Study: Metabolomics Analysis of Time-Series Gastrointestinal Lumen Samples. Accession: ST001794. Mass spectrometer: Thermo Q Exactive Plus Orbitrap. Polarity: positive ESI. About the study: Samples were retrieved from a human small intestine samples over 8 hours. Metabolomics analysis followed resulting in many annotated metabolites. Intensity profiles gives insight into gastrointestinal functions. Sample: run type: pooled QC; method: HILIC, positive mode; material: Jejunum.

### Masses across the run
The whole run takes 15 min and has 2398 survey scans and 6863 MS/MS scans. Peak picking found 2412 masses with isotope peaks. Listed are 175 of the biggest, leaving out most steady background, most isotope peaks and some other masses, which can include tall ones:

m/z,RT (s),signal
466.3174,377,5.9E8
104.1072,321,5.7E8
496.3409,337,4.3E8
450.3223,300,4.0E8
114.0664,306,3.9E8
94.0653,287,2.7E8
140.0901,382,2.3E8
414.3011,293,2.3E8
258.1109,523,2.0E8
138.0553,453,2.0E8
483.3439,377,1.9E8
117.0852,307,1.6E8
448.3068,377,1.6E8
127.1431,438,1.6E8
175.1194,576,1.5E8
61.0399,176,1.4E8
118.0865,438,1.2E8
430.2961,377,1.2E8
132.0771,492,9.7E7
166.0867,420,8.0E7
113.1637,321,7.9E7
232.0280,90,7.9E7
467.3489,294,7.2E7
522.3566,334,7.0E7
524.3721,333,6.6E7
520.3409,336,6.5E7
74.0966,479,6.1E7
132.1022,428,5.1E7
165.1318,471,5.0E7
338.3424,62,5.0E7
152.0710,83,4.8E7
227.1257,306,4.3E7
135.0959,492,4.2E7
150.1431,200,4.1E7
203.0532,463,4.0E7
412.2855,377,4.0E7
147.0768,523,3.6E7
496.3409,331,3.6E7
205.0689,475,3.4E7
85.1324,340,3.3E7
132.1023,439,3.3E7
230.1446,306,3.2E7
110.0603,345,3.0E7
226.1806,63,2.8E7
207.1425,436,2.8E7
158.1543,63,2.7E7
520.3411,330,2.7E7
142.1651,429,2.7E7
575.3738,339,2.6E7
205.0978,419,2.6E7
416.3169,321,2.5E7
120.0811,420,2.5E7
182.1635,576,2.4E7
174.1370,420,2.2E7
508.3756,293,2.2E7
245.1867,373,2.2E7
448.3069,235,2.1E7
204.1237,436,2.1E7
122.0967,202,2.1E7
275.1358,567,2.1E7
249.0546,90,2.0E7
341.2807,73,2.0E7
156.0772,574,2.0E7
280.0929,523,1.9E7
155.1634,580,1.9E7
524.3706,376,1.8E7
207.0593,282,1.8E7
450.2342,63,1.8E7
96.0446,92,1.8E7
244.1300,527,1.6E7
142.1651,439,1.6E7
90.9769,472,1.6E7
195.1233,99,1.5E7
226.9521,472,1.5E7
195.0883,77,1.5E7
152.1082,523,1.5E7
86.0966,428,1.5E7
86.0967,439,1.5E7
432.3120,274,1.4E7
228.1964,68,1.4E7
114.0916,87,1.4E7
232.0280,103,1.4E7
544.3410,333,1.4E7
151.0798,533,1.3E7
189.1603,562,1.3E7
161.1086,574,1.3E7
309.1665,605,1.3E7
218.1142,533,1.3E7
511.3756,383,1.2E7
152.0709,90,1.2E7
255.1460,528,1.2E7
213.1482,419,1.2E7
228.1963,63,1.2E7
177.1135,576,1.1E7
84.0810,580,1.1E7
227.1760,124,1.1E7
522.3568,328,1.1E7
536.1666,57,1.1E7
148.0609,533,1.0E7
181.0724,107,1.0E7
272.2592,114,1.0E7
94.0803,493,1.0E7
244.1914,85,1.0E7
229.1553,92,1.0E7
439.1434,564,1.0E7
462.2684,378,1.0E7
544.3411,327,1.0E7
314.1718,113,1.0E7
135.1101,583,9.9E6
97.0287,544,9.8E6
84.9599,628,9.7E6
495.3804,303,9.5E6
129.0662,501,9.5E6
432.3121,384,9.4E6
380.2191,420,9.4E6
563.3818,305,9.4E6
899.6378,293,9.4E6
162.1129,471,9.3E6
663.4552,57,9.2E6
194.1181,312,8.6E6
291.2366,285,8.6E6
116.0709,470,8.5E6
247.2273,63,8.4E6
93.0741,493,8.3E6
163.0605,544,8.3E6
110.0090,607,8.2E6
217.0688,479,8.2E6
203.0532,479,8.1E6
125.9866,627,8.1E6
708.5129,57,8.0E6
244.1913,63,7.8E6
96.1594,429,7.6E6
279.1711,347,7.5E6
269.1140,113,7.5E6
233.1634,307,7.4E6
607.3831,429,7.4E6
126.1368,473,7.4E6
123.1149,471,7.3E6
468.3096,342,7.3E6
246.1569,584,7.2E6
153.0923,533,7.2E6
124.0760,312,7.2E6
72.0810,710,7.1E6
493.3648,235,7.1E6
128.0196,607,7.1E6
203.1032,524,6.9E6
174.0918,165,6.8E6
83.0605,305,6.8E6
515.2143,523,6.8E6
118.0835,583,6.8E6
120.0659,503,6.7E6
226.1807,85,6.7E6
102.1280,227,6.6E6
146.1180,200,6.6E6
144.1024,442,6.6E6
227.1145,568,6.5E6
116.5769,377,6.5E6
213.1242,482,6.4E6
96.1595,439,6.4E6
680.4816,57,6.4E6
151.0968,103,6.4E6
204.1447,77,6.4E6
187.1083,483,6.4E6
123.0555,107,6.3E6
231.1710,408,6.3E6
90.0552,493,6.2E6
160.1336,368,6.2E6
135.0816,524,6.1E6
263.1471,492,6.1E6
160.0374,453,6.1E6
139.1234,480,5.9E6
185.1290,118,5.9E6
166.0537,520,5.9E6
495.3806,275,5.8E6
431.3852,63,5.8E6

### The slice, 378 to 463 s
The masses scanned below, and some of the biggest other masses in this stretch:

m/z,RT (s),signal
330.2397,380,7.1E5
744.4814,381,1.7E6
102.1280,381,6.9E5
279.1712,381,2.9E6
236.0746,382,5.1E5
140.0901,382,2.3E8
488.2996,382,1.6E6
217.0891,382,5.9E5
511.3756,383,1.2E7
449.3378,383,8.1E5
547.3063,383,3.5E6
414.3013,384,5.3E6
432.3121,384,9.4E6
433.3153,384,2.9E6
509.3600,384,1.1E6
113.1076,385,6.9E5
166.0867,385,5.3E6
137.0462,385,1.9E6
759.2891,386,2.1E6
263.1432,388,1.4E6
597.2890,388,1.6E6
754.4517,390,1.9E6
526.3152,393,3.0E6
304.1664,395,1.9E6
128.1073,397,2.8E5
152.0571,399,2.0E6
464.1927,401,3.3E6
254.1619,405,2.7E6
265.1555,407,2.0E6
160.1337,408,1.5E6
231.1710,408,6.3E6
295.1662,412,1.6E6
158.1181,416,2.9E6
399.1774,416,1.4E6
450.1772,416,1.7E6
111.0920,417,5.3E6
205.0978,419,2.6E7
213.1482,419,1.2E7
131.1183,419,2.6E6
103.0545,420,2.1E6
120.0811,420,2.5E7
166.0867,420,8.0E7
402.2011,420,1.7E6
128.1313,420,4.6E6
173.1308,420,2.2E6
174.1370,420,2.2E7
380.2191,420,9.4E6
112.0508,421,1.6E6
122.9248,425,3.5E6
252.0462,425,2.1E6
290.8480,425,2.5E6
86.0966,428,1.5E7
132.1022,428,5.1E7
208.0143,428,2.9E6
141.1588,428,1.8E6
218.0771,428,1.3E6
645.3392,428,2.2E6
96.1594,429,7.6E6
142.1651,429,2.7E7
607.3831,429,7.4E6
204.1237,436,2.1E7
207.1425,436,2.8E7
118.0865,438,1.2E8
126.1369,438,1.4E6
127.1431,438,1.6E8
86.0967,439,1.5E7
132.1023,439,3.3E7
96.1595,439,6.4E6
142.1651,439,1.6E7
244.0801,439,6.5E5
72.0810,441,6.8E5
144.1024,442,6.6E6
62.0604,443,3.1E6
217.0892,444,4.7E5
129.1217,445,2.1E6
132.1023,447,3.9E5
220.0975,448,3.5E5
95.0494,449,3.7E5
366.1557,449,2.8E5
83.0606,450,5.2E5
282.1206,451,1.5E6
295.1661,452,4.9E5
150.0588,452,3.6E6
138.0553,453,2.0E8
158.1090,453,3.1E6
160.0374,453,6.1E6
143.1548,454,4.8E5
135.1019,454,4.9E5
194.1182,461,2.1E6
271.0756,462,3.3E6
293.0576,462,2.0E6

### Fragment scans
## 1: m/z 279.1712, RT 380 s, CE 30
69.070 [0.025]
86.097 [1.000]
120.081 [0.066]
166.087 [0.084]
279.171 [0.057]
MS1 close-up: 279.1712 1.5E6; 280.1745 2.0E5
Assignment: Tentatively H-Leu-Phe-OH, CC(C)CC(N)C(=O)NC(Cc1ccccc1)C(=O)O or a related isomer (C15H22N2O3, [M+H]+). Likely class: Carboxylic acids and derivatives.
Assigned peaks: m/z 86.097 C5H12N+; m/z 120.081 C8H10N+; m/z 166.087 C9H12NO2+; m/z 279.171 precursor

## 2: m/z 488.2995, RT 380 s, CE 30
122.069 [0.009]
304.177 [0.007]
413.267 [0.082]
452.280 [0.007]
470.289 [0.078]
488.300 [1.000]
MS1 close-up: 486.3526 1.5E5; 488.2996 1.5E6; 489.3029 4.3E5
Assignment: [M+Na]+ of C26H43NO6: glycocholic acid, CC(CCC(=O)NCC(=O)O)C1CCC2C3C(O)CC4CC(O)CCC4(C)C3CC(O)C12C, or an isomer much like it. Likely class: Steroids and steroid derivatives.
Structure candidates for C26H43NO6 [M+Na]+, most likely first: glycocholic acid, CC(CCC(=O)NCC(=O)O)C1CCC2C3C(O)CC4CC(O)CCC4(C)C3CC(O)C12C (0.36); glycohyocholic acid, CC(CCC(=O)NCC(=O)O)C1CCC2C3C(O)C(O)C4CC(O)CCC4(C)C3CCC12C (0.08); CC(CCC(=O)NCC(=O)O)C1CCC2C3CC(O)C4CC(O)CCC4(C)C3CC(O)C12C (0.07); CC(CCC(=O)NCC(=O)O)C1CCC2C3(O)CCC4CC(O)CCC4(C)C3CC(O)C12C (0.05); other (0.44)
Assigned peaks: m/z 304.177 C14H26NO6+; m/z 413.267 C24H38NaO4+ (C2H5NO2 lost); m/z 470.289 C26H41NNaO5+ (H2O lost); m/z 488.300 precursor

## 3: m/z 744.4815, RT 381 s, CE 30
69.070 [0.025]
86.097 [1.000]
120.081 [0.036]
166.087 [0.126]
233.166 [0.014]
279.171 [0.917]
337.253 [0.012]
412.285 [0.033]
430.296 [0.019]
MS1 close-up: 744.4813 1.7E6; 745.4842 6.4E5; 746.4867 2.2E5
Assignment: Candidate ion formulas, none certain: C41H66N3O9+ 0.41. Small ions: 166.087 C9H12NO2+, 86.097 C5H12N+. Possible markers: 86.097 (leucine or isoleucine immonium).

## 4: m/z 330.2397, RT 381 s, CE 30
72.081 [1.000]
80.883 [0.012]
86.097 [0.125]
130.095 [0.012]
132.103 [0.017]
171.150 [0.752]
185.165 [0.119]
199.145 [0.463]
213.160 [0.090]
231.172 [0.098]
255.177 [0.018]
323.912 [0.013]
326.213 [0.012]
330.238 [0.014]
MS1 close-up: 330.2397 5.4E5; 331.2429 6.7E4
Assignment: Ion C16H32N3O4+, likely [M+H]+ of C16H31N3O4; structure open.
Structure candidates for C16H31N3O4 [M+H]+, most likely first: Val-Val-Leu, CC(C)CC(NC(=O)C(NC(=O)C(N)C(C)C)C(C)C)C(=O)O (0.29); Val-Val-Ile, CCC(C)C(NC(=O)C(NC(=O)C(N)C(C)C)C(C)C)C(=O)O (0.18); other (0.53)
Assigned peaks: m/z 72.081 C4H10N+; m/z 86.097 C5H12N+; m/z 171.150 C9H19N2O+; m/z 185.165 C10H21N2O+; m/z 199.145 C10H19N2O2+; m/z 213.160 C11H21N2O2+; m/z 330.238 precursor

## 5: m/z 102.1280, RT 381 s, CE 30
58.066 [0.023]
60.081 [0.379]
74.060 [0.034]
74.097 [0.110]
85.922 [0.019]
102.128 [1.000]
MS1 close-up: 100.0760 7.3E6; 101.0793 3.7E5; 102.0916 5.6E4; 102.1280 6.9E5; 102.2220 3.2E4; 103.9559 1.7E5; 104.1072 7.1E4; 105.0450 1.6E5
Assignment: Ion formula C6H16N+; adduct and structure open. Likely class: Organonitrogen compounds.
Assigned peaks: m/z 58.066 C3H8N+ (C3H8 lost); m/z 60.081 C3H10N+ (C3H6 lost); m/z 74.097 C4H12N+ (C2H4 lost); m/z 102.128 precursor

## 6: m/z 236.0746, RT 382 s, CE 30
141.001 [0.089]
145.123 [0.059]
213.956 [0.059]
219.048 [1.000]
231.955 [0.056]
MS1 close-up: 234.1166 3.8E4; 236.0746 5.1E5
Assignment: Ion formula C12H14NO2S+; adduct and structure open.
Assigned peaks: m/z 141.001 C6H5O2S+ (C6H9N lost); m/z 219.048 C12H11O2S+ (NH3 lost)

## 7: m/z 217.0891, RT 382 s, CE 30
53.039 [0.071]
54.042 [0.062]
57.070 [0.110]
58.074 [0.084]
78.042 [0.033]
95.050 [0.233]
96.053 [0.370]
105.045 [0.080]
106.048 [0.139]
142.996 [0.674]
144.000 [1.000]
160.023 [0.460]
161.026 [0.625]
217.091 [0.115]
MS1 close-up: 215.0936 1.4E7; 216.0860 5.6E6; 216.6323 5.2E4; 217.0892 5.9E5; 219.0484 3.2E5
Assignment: Probably not a sample metabolite as such: magnesium adduct ion, MgC4H16N3O4Na+.

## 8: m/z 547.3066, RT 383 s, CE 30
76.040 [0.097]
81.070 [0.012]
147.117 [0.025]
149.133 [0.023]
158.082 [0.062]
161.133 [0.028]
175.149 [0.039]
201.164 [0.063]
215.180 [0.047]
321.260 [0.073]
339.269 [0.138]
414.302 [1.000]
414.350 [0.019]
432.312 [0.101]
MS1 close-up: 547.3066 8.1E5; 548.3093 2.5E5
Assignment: Ion formula C26H47N2O8S+; adduct and structure open.

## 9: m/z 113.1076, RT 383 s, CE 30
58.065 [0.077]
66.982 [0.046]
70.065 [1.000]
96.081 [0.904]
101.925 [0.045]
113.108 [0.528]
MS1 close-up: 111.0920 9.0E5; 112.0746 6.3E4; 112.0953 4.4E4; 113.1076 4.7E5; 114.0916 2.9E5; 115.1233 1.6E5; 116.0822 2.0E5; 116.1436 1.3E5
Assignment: Ion formula C6H13N2+; adduct and structure open.
Assigned peaks: m/z 58.065 C3H8N+ (C3H5N lost); m/z 70.065 C4H8N+ (C2H5N lost); m/z 96.081 C6H10N+ (NH3 lost); m/z 113.108 precursor

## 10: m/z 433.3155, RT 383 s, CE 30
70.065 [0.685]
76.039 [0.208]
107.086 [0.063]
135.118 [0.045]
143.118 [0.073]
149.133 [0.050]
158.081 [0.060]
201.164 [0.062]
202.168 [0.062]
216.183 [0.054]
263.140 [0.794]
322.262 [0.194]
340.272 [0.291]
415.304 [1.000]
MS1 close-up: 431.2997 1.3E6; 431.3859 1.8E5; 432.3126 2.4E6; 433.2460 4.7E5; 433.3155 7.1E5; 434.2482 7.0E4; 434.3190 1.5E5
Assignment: Ion formula C26H42NO4+; adduct and structure open. What was isolated is the M+1 isotope of that ion.

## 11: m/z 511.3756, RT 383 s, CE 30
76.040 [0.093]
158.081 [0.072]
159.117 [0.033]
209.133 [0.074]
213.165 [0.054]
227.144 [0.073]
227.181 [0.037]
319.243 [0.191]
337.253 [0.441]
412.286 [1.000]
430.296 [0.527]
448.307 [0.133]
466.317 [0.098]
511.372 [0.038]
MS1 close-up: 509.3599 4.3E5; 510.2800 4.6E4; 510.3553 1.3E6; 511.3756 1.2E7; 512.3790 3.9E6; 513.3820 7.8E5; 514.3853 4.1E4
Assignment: Ion C28H51N2O6+, likely [M+NH4]+ of C28H47NO6; structure open. Likely class: Steroids and steroid derivatives.
Assigned peaks: m/z 76.040 C2H6NO2+; m/z 158.081 C7H12NO3+; m/z 209.133 C16H17+; m/z 213.165 C16H21+; m/z 227.144 C16H19O+; m/z 412.286 C26H38NO3+; m/z 430.296 C26H40NO4+; m/z 448.307 C26H42NO5+; m/z 466.317 C26H44NO6+ (C2H7N lost); m/z 511.372 precursor

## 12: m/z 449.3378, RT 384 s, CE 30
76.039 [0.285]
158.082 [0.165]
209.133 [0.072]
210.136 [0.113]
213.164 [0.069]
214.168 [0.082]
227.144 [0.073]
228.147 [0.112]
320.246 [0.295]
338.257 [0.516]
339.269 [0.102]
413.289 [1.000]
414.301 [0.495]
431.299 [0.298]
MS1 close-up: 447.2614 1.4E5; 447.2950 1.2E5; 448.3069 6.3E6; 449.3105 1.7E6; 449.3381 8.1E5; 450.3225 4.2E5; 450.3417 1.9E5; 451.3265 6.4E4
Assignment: Tentative composition C26H45N2O4+. Another ion of the same compound would help confirm this. The spectrum may be mixed.
Assigned peaks: m/z 76.039 C2H6NO2+; m/z 158.082 C7H12NO3+; m/z 209.133 C16H17+; m/z 210.136 C11H18N2O2+•; m/z 213.164 C16H21+; m/z 227.144 C16H19O+; m/z 320.246 C19H32N2O2+•; m/z 338.257 C19H34N2O3+•; m/z 339.269 C24H35O+; m/z 414.301 C26H40NO3+ (H2O + NH3 lost)

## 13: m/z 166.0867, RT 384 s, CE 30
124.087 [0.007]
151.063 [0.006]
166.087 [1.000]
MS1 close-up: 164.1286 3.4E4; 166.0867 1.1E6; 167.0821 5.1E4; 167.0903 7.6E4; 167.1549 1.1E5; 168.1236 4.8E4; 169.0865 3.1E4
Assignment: Tentative composition C9H12NO2+.

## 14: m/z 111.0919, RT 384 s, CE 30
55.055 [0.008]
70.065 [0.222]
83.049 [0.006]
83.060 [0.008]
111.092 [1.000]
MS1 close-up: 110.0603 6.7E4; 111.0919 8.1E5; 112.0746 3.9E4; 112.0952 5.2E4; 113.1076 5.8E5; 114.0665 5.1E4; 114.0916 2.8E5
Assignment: Ion formula C6H11N2+; adduct and structure open. A better scan would help confirm this.
Assigned peaks: m/z 70.065 C4H8N+ (C2H3N lost); m/z 111.092 precursor

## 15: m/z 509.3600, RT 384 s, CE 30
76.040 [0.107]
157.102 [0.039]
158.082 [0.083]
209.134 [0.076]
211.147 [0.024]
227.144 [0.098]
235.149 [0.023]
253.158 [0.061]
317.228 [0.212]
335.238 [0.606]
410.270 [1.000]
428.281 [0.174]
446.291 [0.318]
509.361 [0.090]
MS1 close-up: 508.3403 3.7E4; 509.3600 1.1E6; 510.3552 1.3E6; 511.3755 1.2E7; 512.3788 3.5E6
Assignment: Tentative composition C28H49N2O6+.
Assigned peaks: m/z 76.040 C2H6NO2+; m/z 158.082 C7H12NO3+; m/z 209.134 C16H17+; m/z 227.144 C16H19O+; m/z 253.158 C18H21O+; m/z 410.270 C26H36NO3+; m/z 428.281 C26H38NO4+; m/z 446.291 C26H40NO5+; m/z 509.361 precursor

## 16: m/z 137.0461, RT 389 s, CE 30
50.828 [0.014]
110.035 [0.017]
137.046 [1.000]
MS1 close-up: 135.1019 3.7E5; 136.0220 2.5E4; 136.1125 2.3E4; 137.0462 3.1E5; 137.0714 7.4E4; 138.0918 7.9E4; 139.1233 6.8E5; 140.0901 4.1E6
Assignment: [M+H]+ of C5H4N4O; probably Allopurinol, Oc1ncnc2n[nH]cc12 or a near isomer. Likely class: Pyrazolopyrimidines. A better scan would help confirm this.
Structure candidates for C5H4N4O [M+H]+, most likely first: Allopurinol, Oc1ncnc2n[nH]cc12 (0.44); Hypoxanthine, Oc1ncnc2nc[nH]c12 (0.05); 2-Hydroxypurine, O=c1ncc2[nH]cnc2[nH]1 (0.03); other (0.48)
Assigned peaks: m/z 110.035 C4H4N3O+ (HCN lost); m/z 137.046 precursor

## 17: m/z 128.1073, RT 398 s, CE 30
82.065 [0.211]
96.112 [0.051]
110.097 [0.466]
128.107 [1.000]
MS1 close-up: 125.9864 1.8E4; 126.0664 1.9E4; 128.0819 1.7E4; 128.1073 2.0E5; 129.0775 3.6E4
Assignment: Ion C7H14NO+, likely [M+H]+ of C7H13NO; structure open.
Structure candidates for C7H13NO [M+H]+, most likely first: 3-quinuclidinol, OC1CN2CCC1CC2 (0.37); 1-azabicyclo[3.2.1]octan-4-ol, OC1CCN2CCC1C2 (0.04); other (0.59)
Assigned peaks: m/z 82.065 C5H8N+ (C2H6O lost); m/z 110.097 C7H12N+ (H2O lost); m/z 128.107 precursor

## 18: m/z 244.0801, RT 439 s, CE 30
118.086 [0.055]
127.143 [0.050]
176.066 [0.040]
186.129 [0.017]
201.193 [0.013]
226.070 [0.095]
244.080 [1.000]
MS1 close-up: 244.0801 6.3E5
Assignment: Ion C8H15NNaO6+, likely [M+Na]+ of C8H15NO6; structure open. Likely class: Organooxygen compounds.
Structure candidates for C8H15NO6 [M+Na]+, most likely first: N-Acetyl-D-Mannosamine, CC(=O)NC(C=O)C(O)C(O)C(O)CO (0.26); N-acetylglucosamine, CC(=O)NC1C(O)OC(CO)C(O)C1O (0.08); CN(C=O)C1C(O)OC(CO)C(O)C1O (0.04); other (0.62)
Assigned peaks: m/z 118.086 C5H12NO2+; m/z 226.070 C8H13NNaO5+ (H2O lost); m/z 244.080 precursor

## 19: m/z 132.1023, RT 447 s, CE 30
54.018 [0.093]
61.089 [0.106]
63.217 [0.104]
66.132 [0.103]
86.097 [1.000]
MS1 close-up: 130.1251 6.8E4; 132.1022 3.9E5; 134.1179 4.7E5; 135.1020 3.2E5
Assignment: Ion C6H14NO2+, likely [M+H]+ of C6H13NO2; structure open. Likely class: Carboxylic acids and derivatives.
Structure candidates for C6H13NO2 [M+H]+, most likely first: Isoleucine, CCC(C)C(N)C(=O)O (0.27); Leucine, CC(C)CC(N)C(=O)O (0.07); Norleucine, CCCCC(N)C(=O)O (0.03); other (0.63)
Assigned peaks: m/z 86.097 C5H12N+ (CH2O2 lost)

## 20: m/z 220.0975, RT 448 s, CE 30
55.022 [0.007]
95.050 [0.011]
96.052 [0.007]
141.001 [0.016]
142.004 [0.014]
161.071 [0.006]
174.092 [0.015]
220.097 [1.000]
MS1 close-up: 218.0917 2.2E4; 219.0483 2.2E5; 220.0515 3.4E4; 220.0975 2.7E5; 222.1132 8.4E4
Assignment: Tentative composition C12H14NO3+.

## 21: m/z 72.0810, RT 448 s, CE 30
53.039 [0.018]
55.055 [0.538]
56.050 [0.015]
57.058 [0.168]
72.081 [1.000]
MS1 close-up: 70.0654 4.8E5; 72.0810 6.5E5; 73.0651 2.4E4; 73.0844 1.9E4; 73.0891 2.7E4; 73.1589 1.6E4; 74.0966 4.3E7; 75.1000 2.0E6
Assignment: Ion formula C4H10N+; adduct and structure open.
Assigned peaks: m/z 55.055 C4H7+ (NH3 lost); m/z 72.081 precursor

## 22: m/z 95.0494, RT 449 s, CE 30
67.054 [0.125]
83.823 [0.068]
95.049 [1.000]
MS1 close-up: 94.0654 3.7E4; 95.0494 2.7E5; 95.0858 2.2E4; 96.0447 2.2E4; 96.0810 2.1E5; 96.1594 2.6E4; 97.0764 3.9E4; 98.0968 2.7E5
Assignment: Ion formula C6H7O+; adduct and structure open. A better scan would help confirm this.
Assigned peaks: m/z 67.054 C5H7+ (CO lost); m/z 95.049 precursor

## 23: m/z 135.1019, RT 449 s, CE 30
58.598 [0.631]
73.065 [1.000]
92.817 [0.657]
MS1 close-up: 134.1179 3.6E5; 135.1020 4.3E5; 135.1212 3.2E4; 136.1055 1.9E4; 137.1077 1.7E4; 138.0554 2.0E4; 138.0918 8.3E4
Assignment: Ion formula C6H15O3+; adduct and structure open. A better scan would help confirm this.

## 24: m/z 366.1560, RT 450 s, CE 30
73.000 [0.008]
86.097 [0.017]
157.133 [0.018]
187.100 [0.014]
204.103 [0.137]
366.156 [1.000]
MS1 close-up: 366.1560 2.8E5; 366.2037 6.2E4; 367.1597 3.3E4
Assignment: Tentative composition C18H24NO7+.
Assigned peaks: m/z 86.097 C5H12N+; m/z 187.100 C12H13NO+•; m/z 204.103 C12H14NO2+; m/z 366.156 precursor

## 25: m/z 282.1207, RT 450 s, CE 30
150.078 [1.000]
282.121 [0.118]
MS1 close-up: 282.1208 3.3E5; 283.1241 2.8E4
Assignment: Ion formula C11H16N5O4+; adduct and structure open. A better scan would help confirm this.
Assigned peaks: m/z 150.078 C6H8N5+; m/z 282.121 precursor

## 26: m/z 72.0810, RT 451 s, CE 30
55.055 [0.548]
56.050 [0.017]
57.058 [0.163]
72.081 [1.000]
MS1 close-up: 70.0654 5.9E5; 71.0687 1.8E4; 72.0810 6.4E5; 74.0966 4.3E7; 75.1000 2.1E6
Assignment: Ion formula C4H10N+; adduct and structure open.
Assigned peaks: m/z 55.055 C4H7+ (NH3 lost); m/z 72.081 precursor

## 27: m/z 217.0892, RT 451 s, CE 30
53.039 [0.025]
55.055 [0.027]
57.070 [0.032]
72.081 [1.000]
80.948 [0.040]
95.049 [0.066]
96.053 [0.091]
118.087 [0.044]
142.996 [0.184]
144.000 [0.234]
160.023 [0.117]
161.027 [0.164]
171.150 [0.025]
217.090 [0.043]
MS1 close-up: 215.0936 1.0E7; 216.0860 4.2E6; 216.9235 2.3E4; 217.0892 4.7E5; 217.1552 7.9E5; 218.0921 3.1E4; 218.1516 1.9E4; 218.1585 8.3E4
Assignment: Small ions: 95.049 C6H7O+. The spectrum may be mixed.

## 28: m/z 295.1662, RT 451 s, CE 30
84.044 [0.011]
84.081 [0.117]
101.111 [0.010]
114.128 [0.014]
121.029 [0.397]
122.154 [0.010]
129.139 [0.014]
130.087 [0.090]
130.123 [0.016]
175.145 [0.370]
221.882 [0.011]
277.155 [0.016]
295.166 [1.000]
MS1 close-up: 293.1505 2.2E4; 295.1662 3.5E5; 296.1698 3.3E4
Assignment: Ion C15H23N2O4+, likely [M+H]+ of C15H22N2O4; structure open.
Assigned peaks: m/z 84.081 C5H10N+; m/z 121.029 C7H5O2+; m/z 130.087 C6H12NO2+; m/z 175.145 C8H19N2O2+; m/z 295.166 precursor

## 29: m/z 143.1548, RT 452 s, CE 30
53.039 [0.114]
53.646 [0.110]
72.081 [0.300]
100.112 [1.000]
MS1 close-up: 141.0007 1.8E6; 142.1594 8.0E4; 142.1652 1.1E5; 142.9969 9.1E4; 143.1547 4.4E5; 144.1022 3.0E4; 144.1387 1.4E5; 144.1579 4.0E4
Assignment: Ion C8H19N2+, likely [M+H]+ of C8H18N2; structure open.
Assigned peaks: m/z 53.039 C4H5+; m/z 72.081 C4H10N+ (C4H9N lost); m/z 100.112 C6H14N+ (C2H5N lost)

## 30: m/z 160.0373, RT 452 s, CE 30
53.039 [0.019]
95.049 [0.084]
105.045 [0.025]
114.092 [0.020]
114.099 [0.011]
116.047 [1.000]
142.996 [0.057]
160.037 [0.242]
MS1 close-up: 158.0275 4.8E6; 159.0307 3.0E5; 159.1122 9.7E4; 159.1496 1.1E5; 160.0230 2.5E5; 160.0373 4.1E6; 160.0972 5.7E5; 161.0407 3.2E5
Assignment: Likely phenylcarbamic acid, O=C(O)Nc1ccccc1 (C7H7NO2, [M+Na]+).
Structure candidates for C7H7NO2 [M+Na]+, most likely first: phenylcarbamic acid, O=C(O)Nc1ccccc1 (0.72); other (0.28)
Assigned peaks: m/z 95.049 C6H7O+ (CNNaO lost); m/z 116.047 C6H7NNa+ (CO2 lost); m/z 160.037 precursor

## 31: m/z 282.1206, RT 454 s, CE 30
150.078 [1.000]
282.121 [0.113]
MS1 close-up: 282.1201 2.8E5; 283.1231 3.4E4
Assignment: Ion formula C11H16N5O4+; adduct and structure open. A better scan would help confirm this.
Assigned peaks: m/z 150.078 C6H8N5+; m/z 282.121 precursor

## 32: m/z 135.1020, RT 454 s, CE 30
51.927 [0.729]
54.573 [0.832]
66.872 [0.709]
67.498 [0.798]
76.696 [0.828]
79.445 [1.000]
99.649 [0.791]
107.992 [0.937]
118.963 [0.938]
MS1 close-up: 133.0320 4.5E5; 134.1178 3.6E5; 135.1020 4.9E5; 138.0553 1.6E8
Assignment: Ion C6H15O3+, likely [M+H]+ of C6H14O3; structure open. Much of the strong signal is not assigned to this ion.

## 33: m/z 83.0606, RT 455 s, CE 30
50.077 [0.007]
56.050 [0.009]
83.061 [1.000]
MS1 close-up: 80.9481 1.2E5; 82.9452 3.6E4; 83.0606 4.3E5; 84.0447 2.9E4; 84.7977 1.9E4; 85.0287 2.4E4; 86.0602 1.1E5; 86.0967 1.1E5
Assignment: Ion C4H7N2+, likely [M+H]+ of C4H6N2; structure open. A better scan would help confirm this.
Structure candidates for C4H6N2 [M+H]+, most likely first: Fomepizole, Cc1cn[nH]c1 (0.37); 1-Methylimidazole, Cn1ccnc1 (0.14); 4-methylimidazole, Cc1cnc[nH]1 (0.05); other (0.44)
Assigned peaks: m/z 56.050 C3H6N+ (HCN lost); m/z 83.061 precursor

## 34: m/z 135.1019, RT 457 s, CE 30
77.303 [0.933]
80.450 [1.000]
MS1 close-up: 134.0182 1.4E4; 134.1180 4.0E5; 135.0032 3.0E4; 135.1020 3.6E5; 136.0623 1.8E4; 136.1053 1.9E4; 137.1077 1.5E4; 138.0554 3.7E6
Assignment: Ion formula C6H15O3+; adduct and structure open. A better scan would help confirm this. Much of the strong signal is not assigned to this ion.

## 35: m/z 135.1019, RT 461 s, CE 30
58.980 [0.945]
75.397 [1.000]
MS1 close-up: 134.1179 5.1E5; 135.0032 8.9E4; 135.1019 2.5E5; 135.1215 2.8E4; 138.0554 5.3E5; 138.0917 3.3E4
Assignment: Tentative composition C6H15O3+. A better scan would help confirm this. Much of the strong signal is not assigned to this ion.

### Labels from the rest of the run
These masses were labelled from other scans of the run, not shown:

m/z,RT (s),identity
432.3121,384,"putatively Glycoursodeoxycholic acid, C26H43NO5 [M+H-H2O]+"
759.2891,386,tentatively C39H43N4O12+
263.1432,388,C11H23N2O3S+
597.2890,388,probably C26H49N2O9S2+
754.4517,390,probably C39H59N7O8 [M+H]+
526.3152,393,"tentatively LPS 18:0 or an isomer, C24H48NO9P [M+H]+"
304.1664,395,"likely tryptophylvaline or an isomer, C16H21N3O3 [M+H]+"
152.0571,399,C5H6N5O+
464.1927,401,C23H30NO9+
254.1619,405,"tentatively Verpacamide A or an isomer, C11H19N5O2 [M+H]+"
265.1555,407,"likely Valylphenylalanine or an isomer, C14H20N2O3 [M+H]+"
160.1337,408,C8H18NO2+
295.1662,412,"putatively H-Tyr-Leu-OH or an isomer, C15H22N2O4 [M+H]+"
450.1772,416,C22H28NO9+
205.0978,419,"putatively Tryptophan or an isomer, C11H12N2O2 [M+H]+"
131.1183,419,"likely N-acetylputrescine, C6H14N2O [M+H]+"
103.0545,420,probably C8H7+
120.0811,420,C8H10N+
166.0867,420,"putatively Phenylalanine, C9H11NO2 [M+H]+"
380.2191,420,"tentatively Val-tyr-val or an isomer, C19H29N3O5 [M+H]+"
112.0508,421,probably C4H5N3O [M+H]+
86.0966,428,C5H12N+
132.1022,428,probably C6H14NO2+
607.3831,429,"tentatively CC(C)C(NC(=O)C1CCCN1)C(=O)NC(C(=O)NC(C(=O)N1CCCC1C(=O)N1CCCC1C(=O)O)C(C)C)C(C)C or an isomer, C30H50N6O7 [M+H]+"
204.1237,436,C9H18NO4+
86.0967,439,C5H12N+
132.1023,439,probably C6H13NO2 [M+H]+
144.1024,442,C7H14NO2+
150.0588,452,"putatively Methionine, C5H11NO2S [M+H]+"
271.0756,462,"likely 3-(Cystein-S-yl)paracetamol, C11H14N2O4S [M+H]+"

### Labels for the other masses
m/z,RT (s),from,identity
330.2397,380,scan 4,probably C16H31N3O4 [M+H]+
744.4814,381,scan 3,unlabelled
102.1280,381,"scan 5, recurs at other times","C6H16N+ (perhaps background, or a peak's tail)"
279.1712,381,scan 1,"tentatively H-Leu-Phe-OH or an isomer, C15H22N2O3 [M+H]+"
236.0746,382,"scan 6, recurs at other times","C12H14NO2S+ (perhaps background, or a peak's tail)"
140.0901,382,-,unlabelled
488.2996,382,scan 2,"glycocholic acid or an isomer, C26H43NO6 [M+Na]+"
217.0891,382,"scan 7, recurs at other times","probably a magnesium adduct ion (perhaps background, or a peak's tail)"
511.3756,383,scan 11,probably C28H47NO6 [M+NH4]+
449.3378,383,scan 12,tentatively C26H45N2O4+ (the spectrum may be mixed)
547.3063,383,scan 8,probably C26H47N2O8S+
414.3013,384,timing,probably [M+H-2H2O]+ of the molecule that gives 432.3121 (putatively Glycoursodeoxycholic acid)
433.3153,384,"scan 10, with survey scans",probably an isotope peak of 432.3121
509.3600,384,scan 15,tentatively C28H49N2O6+
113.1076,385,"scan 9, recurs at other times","C6H13N2+ (perhaps background, or a peak's tail)"
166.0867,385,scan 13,tentatively C9H12NO2+
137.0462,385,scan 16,"likely Allopurinol or an isomer, C5H4N4O [M+H]+"
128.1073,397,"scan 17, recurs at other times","probably C7H13NO [M+H]+ (perhaps background, or a peak's tail)"
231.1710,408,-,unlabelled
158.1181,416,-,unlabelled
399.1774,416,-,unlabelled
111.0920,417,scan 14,probably C6H11N2+
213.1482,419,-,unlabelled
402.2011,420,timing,probably [M+Na]+ of the molecule that gives 380.2191 (tentatively Val-tyr-val or an isomer)
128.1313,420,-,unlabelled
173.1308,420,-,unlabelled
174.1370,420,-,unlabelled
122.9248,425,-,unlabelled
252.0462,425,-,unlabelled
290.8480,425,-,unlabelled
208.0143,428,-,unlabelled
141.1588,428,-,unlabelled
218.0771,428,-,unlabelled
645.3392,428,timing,probably [M+K]+ of the molecule that gives 607.3831 (C30H50N6O7)
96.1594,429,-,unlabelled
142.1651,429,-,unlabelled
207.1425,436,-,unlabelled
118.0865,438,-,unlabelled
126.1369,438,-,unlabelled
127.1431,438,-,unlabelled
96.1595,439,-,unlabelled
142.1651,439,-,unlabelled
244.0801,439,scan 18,probably C8H15NO6 [M+Na]+
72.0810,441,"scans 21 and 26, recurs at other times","C4H10N+ (perhaps background, or a peak's tail)"
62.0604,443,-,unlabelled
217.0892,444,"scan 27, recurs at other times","unlabelled (perhaps background, or a peak's tail)"
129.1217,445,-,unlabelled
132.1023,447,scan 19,probably C6H13NO2 [M+H]+
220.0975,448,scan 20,tentatively C12H14NO3+
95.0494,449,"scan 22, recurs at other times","probably C6H7O+ (perhaps background, or a peak's tail)"
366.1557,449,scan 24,tentatively C18H24NO7+
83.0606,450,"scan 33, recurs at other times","probably C4H6N2 [M+H]+ (perhaps background, or a peak's tail)"
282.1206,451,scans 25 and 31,probably C11H16N5O4+
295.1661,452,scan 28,probably C15H22N2O4 [M+H]+
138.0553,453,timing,probably [M+H]+ of the molecule that gives 160.0374 (likely phenylcarbamic acid)
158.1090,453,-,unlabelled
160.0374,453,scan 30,"likely phenylcarbamic acid, C7H7NO2 [M+Na]+"
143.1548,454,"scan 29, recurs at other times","probably C8H18N2 [M+H]+ (perhaps background, or a peak's tail)"
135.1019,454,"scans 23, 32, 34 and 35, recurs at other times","probably C6H14O3 [M+H]+ (the spectrum may be mixed) (perhaps background, or a peak's tail)"
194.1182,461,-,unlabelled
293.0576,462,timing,probably [M+Na]+ of the molecule that gives 271.0756 (likely 3-(Cystein-S-yl)paracetamol)

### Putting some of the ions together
- At 384 s, 2 masses probably come from one molecule, putatively Glycoursodeoxycholic acid (C26H43NO5): 432.3121 [M+H-H2O]+ and 414.3013 [M+H-2H2O]+.
- At 420 s, 2 masses probably come from one molecule, tentatively Val-tyr-val or an isomer (C19H29N3O5): 380.2191 [M+H]+ and 402.2011 [M+Na]+.
- At 429 s, 2 masses probably come from one molecule, tentatively CC(C)C(NC(=O)C1CCCN1)C(=O)NC(C(=O)NC(C(=O)N1CCCC1C(=O)N1CCCC1C(=O)O)C(C)C)C(C)C or an isomer (C30H50N6O7): 607.3831 [M+H]+ and 645.3392 [M+K]+.
- At 453 s, 2 masses probably come from one molecule, likely phenylcarbamic acid (C7H7NO2): 160.0374 [M+Na]+ and 138.0553 [M+H]+.
- At 462 s, 2 masses probably come from one molecule, likely 3-(Cystein-S-yl)paracetamol (C11H14N2O4S): 271.0756 [M+H]+ and 293.0576 [M+Na]+.